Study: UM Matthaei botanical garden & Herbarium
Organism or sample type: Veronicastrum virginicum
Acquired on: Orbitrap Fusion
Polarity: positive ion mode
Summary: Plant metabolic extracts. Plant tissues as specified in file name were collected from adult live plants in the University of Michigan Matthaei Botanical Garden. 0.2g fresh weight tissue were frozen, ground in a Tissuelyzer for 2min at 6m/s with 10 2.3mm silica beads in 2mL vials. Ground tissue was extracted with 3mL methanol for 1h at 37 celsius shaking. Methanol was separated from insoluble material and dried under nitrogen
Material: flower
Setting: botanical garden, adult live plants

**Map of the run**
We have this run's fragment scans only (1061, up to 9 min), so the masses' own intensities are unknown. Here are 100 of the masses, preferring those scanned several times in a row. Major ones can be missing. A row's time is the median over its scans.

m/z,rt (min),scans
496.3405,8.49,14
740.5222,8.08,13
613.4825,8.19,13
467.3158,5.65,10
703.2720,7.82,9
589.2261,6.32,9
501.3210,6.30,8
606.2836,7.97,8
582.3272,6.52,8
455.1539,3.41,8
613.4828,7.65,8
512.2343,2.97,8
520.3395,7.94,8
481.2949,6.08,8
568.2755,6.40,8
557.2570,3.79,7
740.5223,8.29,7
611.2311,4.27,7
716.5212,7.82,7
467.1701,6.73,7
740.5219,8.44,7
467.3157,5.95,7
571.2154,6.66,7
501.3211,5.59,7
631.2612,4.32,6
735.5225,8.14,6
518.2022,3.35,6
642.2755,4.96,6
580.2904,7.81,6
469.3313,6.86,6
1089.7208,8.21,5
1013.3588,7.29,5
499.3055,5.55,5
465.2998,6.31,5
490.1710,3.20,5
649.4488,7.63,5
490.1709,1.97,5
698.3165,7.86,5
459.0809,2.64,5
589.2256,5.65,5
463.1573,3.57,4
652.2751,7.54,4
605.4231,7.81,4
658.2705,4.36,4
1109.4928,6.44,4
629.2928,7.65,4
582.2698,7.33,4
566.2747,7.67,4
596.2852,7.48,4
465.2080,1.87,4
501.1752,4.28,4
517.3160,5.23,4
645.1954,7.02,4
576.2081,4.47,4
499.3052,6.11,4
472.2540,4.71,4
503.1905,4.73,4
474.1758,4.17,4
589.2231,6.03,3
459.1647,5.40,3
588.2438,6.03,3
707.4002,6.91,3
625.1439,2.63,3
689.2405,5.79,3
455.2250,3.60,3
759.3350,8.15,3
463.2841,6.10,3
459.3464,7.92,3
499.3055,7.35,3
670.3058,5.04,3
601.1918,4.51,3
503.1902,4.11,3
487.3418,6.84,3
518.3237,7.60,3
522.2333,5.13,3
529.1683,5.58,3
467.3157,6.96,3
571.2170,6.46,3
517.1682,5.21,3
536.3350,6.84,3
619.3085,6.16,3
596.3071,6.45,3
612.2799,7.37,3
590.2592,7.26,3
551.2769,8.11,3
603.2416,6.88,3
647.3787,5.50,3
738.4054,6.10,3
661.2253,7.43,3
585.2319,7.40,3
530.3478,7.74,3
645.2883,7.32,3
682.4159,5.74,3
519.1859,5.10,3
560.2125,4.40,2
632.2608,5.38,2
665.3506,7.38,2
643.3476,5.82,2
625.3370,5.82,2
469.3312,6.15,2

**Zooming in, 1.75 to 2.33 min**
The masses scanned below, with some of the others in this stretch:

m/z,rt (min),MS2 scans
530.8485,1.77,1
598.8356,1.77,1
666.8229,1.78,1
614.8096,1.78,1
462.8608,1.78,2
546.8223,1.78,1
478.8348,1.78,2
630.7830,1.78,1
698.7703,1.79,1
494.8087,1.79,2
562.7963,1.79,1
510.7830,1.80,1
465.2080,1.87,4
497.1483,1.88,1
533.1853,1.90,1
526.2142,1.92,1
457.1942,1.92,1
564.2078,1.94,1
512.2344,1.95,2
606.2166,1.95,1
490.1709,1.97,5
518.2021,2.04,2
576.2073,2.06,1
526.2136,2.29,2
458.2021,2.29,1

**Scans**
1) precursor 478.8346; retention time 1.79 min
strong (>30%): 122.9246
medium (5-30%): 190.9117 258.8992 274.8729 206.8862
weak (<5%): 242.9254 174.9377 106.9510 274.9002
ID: Likely inorganic or metal-containing ion. Confidence 0.80.

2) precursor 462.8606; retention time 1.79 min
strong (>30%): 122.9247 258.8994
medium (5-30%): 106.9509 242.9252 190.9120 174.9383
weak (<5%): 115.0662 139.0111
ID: Likely inorganic or metal-containing ion. Confidence 0.80.

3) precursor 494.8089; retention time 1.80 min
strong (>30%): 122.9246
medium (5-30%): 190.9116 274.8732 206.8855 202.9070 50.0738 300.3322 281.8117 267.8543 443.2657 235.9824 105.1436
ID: Likely inorganic or metal-containing ion. Confidence 0.80.

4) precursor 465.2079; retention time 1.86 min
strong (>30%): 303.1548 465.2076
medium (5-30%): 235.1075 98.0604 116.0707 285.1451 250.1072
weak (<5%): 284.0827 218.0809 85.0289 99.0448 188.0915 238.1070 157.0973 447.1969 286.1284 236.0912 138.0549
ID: Tentatively COC1=C(NC(CCC(N)=O)COC2OC(CO)C(O)C(O)C2O)CC(O)(CO)CC1=O or a related isomer (C19H32N2O11, [M+H]+). Confidence 0.51.
Possible structures for C19H32N2O11 [M+H]+ (probability):
- COC1=C(NC(CCC(N)=O)COC2OC(CO)C(O)C(O)C2O)CC(O)(CO)CC1=O (38%)
- COC1=C(NC(CCC(N)=O)COC2C(CO)OC(O)C(O)C2O)CC(O)(CO)CC1=O (18%)
- COC1=C(NC(CO)CCC(N)=O)CC(CO)(OC2C(CO)OC(O)C(O)C2O)CC1=O (3%)
- not listed (41%)
Peaks:
- 465.2076 precursor
- 303.1548 C13H23N2O6+ loss of C6H10O5
- 285.1451 C13H21N2O5+ loss of C6H12O6
- 250.1072 C13H16NO4+
- 235.1075 C12H15N2O3+
- 218.0809 C12H12NO3+
- 116.0707 C5H10NO2+
- 98.0604 C5H8NO+

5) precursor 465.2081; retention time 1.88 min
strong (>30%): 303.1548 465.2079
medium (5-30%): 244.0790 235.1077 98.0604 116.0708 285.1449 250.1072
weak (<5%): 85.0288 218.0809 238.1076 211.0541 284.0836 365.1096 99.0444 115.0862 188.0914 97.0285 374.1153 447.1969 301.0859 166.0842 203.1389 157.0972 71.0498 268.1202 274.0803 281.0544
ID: Tentatively COC1=C(NC(CCC(N)=O)COC2OC(CO)C(O)C(O)C2O)CC(O)(CO)CC1=O or a related isomer (C19H32N2O11, [M+H]+). Confidence 0.50.
Possible structures for C19H32N2O11 [M+H]+ (probability):
- COC1=C(NC(CCC(N)=O)COC2OC(CO)C(O)C(O)C2O)CC(O)(CO)CC1=O (37%)
- COC1=C(NC(CCC(N)=O)COC2C(CO)OC(O)C(O)C2O)CC(O)(CO)CC1=O (4%)
- not listed (59%)
Peaks:
- 465.2079 precursor
- 303.1548 C13H23N2O6+ loss of C6H10O5
- 285.1449 C13H21N2O5+ loss of C6H12O6
- 250.1072 C13H16NO4+
- 235.1077 C12H15N2O3+
- 116.0708 C5H10NO2+
- 98.0604 C5H8NO+

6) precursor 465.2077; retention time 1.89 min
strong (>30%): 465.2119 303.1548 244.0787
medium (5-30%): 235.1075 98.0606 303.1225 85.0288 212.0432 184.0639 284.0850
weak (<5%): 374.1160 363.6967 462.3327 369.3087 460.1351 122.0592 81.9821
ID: Precursor loses C6H10O5 to 303.1548. Small ions: 98.0606 C5H8NO+, 85.0288 C4H5O2+. No confident formula. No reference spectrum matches.

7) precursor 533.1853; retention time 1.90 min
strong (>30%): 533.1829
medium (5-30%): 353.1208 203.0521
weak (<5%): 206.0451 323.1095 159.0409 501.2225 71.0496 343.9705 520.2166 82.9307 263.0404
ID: Tentative composition C21H34NaO14+. Confidence 0.81.
Possible structures for C21H34O14 [M+Na]+ (probability):
- Rehmannioside C, CC1(OC2OC(CO)C(O)C(O)C2O)CC(O)C2C=COC(OC3OC(CO)C(O)C(O)C3O)C21 (46%)
- not listed (54%)
Peaks:
- 533.1829 precursor
- 353.1208 C15H22NaO8+ loss of C6H12O6
- 323.1095 C14H20NaO7+
- 263.0404 C9H11O9+
- 203.0521 C6H12NaO6+
- 71.0496 C4H7O+

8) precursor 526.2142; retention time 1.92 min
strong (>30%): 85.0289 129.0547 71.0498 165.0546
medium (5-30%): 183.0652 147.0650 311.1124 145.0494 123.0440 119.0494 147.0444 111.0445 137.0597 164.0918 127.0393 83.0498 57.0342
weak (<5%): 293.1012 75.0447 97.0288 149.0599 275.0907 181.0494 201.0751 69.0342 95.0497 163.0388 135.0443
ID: Likely formula C21H32O14 ([M+NH4]+, ion C21H36NO14+). Confidence 1.00.
Peaks:
- 275.0907 C15H15O5+
- 183.0652 C9H11O4+
- 181.0494 C9H9O4+
- 165.0546 C9H9O3+
- 164.0918 C6H14NO4+
- 149.0599 C9H9O2+
- 147.0650 C6H11O4+
- 147.0444 C9H7O2+
- 145.0494 C6H9O4+
- 137.0597 C8H9O2+
- 129.0547 C6H9O3+
- 127.0393 C6H7O3+
- 123.0440 C7H7O2+
- 119.0494 C8H7O+
- 111.0445 C6H7O2+
- 97.0288 C5H5O2+
- 85.0289 C4H5O2+
- 83.0498 C5H7O+
- 75.0447 C3H7O2+
- 71.0498 C4H7O+
- 57.0342 C3H5O+

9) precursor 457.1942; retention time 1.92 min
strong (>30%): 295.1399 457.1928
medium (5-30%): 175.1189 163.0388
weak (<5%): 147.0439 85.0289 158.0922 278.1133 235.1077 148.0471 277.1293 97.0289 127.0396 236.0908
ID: No confident formula. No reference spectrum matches.

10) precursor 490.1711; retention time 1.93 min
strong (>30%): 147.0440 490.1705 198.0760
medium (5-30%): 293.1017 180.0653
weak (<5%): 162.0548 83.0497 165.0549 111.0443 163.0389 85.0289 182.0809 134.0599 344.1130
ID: Tentative composition C24H28NO10+. Confidence 0.83.
Peaks:
- 490.1705 precursor
- 293.1017 C15H17O6+ loss of C9H11NO4
- 198.0760 C9H12NO4+
- 180.0653 C9H10NO3+
- 147.0440 C9H7O2+

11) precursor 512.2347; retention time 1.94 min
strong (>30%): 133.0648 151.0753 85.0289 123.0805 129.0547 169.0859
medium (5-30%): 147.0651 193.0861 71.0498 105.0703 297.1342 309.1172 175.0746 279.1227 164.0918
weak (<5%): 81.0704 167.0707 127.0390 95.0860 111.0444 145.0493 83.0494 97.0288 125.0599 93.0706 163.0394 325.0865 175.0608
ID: Likely formula C21H34O13 ([M+NH4]+, ion C21H38NO13+). Confidence 0.99. Class: Prenol lipids.
Peaks:
- 309.1172 C12H21O9+
- 279.1227 C15H19O5+
- 193.0861 C11H13O3+
- 169.0859 C9H13O3+
- 167.0707 C9H11O3+
- 164.0918 C6H14NO4+
- 151.0753 C9H11O2+
- 147.0651 C6H11O4+
- 133.0648 C9H9O+
- 129.0547 C6H9O3+
- 127.0390 C6H7O3+
- 123.0805 C8H11O+
- 105.0703 C8H9+
- 95.0860 C7H11+
- 85.0289 C4H5O2+
- 81.0704 C6H9+
- 71.0498 C4H7O+

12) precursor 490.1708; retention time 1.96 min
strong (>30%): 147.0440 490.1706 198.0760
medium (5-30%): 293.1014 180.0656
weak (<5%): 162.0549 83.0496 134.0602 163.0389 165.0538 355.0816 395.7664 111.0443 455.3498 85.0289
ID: Tentative composition C24H28NO10+. Confidence 0.83.
Peaks:
- 490.1706 precursor
- 293.1014 C15H17O6+ loss of C9H11NO4
- 198.0760 C9H12NO4+
- 180.0656 C9H10NO3+
- 147.0440 C9H7O2+

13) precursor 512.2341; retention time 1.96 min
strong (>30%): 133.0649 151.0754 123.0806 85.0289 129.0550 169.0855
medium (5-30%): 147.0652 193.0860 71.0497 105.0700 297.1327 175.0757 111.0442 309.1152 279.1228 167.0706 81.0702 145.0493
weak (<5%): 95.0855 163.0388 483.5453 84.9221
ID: Likely formula C21H34O13 ([M+NH4]+, ion C21H38NO13+). Confidence 0.99.
Peaks:
- 279.1228 C15H19O5+
- 193.0860 C11H13O3+
- 175.0757 C11H11O2+
- 169.0855 C9H13O3+
- 167.0706 C9H11O3+
- 163.0388 C9H7O3+
- 151.0754 C9H11O2+
- 147.0652 C6H11O4+
- 145.0493 C6H9O4+
- 133.0649 C9H9O+
- 129.0550 C6H9O3+
- 123.0806 C8H11O+
- 111.0442 C6H7O2+
- 105.0700 C8H9+
- 95.0855 C7H11+
- 85.0289 C4H5O2+
- 81.0702 C6H9+
- 71.0497 C4H7O+

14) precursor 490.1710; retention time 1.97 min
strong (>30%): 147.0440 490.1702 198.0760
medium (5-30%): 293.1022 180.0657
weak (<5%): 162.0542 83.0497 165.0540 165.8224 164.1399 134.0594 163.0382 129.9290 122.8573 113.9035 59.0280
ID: Tentative composition C24H28NO10+. Confidence 0.83.
Peaks:
- 490.1702 precursor
- 293.1022 C15H17O6+ loss of C9H11NO4
- 198.0760 C9H12NO4+
- 180.0657 C9H10NO3+
- 147.0440 C9H7O2+

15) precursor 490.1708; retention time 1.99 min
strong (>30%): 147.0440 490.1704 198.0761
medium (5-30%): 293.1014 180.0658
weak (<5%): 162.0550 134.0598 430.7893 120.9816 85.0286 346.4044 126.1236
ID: Tentative composition C24H28NO10+. Confidence 0.83.
Peaks:
- 490.1704 precursor
- 293.1014 C15H17O6+ loss of C9H11NO4
- 198.0761 C9H12NO4+
- 180.0658 C9H10NO3+
- 162.0550 C9H8NO2+
- 147.0440 C9H7O2+

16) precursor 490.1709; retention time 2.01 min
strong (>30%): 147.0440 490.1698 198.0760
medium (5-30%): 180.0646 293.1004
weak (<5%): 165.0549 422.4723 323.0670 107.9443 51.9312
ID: Tentative composition C24H28NO10+. Confidence 0.83.
Peaks:
- 490.1698 precursor
- 198.0760 C9H12NO4+
- 147.0440 C9H7O2+

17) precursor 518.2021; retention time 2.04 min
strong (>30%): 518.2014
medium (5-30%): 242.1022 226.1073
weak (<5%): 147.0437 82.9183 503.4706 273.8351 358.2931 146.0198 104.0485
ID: Candidate ion formulas, none certain: C26H32NO10+, score 0.67. Under C26H32NO10+: fragments: 242.1022 C11H16NO5+, 226.1073 C11H16NO4+, 147.0437 C9H7O2+. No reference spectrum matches.

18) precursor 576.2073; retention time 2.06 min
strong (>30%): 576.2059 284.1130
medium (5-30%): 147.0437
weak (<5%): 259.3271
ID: Tentative composition C28H34NO12+. A better scan would help confirm this. Confidence 0.89.
Peaks:
- 576.2059 precursor
- 284.1130 C13H18NO6+
- 147.0437 C9H7O2+

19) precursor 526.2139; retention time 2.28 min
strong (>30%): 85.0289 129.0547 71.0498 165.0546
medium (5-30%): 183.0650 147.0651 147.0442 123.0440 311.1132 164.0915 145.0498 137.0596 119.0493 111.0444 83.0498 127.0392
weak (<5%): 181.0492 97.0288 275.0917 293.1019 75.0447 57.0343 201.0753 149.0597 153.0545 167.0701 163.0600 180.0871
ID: Likely formula C21H32O14 ([M+NH4]+, ion C21H36NO14+). Confidence 1.00.
Peaks:
- 275.0917 C15H15O5+
- 183.0650 C9H11O4+
- 181.0492 C9H9O4+
- 165.0546 C9H9O3+
- 164.0915 C6H14NO4+
- 147.0651 C6H11O4+
- 147.0442 C9H7O2+
- 145.0498 C6H9O4+
- 137.0596 C8H9O2+
- 129.0547 C6H9O3+
- 127.0392 C6H7O3+
- 123.0440 C7H7O2+
- 119.0493 C8H7O+
- 111.0444 C6H7O2+
- 97.0288 C5H5O2+
- 85.0289 C4H5O2+
- 83.0498 C5H7O+
- 75.0447 C3H7O2+
- 71.0498 C4H7O+

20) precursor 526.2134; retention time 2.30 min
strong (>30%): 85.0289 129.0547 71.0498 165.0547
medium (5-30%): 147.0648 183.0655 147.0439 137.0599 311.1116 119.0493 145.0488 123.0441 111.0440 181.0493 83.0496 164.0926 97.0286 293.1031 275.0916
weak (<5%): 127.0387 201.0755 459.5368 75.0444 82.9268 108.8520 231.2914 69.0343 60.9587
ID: Likely formula C21H32O14 ([M+NH4]+, ion C21H36NO14+). Confidence 1.00.
Peaks:
- 275.0916 C15H15O5+
- 201.0755 C9H13O5+
- 183.0655 C9H11O4+
- 181.0493 C9H9O4+
- 165.0547 C9H9O3+
- 164.0926 C6H14NO4+
- 147.0648 C6H11O4+
- 147.0439 C9H7O2+
- 137.0599 C8H9O2+
- 129.0547 C6H9O3+
- 127.0387 C6H7O3+
- 123.0441 C7H7O2+
- 119.0493 C8H7O+
- 111.0440 C6H7O2+
- 97.0286 C5H5O2+
- 85.0289 C4H5O2+
- 83.0496 C5H7O+
- 71.0498 C4H7O+

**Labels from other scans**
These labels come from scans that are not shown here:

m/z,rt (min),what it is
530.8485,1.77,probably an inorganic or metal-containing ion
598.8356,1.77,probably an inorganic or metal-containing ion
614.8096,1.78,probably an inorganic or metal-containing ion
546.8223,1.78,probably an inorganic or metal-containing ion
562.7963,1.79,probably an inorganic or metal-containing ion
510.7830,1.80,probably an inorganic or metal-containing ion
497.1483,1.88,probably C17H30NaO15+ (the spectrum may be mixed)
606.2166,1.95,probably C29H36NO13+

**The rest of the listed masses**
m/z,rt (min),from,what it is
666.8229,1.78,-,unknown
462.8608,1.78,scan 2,probably an inorganic or metal-containing ion
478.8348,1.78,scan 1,probably an inorganic or metal-containing ion
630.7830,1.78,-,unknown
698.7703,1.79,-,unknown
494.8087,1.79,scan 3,probably an inorganic or metal-containing ion
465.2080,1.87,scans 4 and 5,"tentatively COC1=C(NC(CCC(N)=O)COC2OC(CO)C(O)C(O)C2O)CC(O)(CO)CC1=O or an isomer, C19H32N2O11 [M+H]+"
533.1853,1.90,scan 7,tentatively C21H34NaO14+
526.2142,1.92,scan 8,probably C21H32O14 [M+NH4]+
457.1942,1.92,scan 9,unknown
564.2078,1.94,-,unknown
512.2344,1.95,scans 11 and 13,probably C21H34O13 [M+NH4]+
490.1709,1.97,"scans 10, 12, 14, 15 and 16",tentatively C24H28NO10+
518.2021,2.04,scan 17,unknown
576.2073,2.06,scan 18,tentatively C28H34NO12+
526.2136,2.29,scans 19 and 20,probably C21H32O14 [M+NH4]+
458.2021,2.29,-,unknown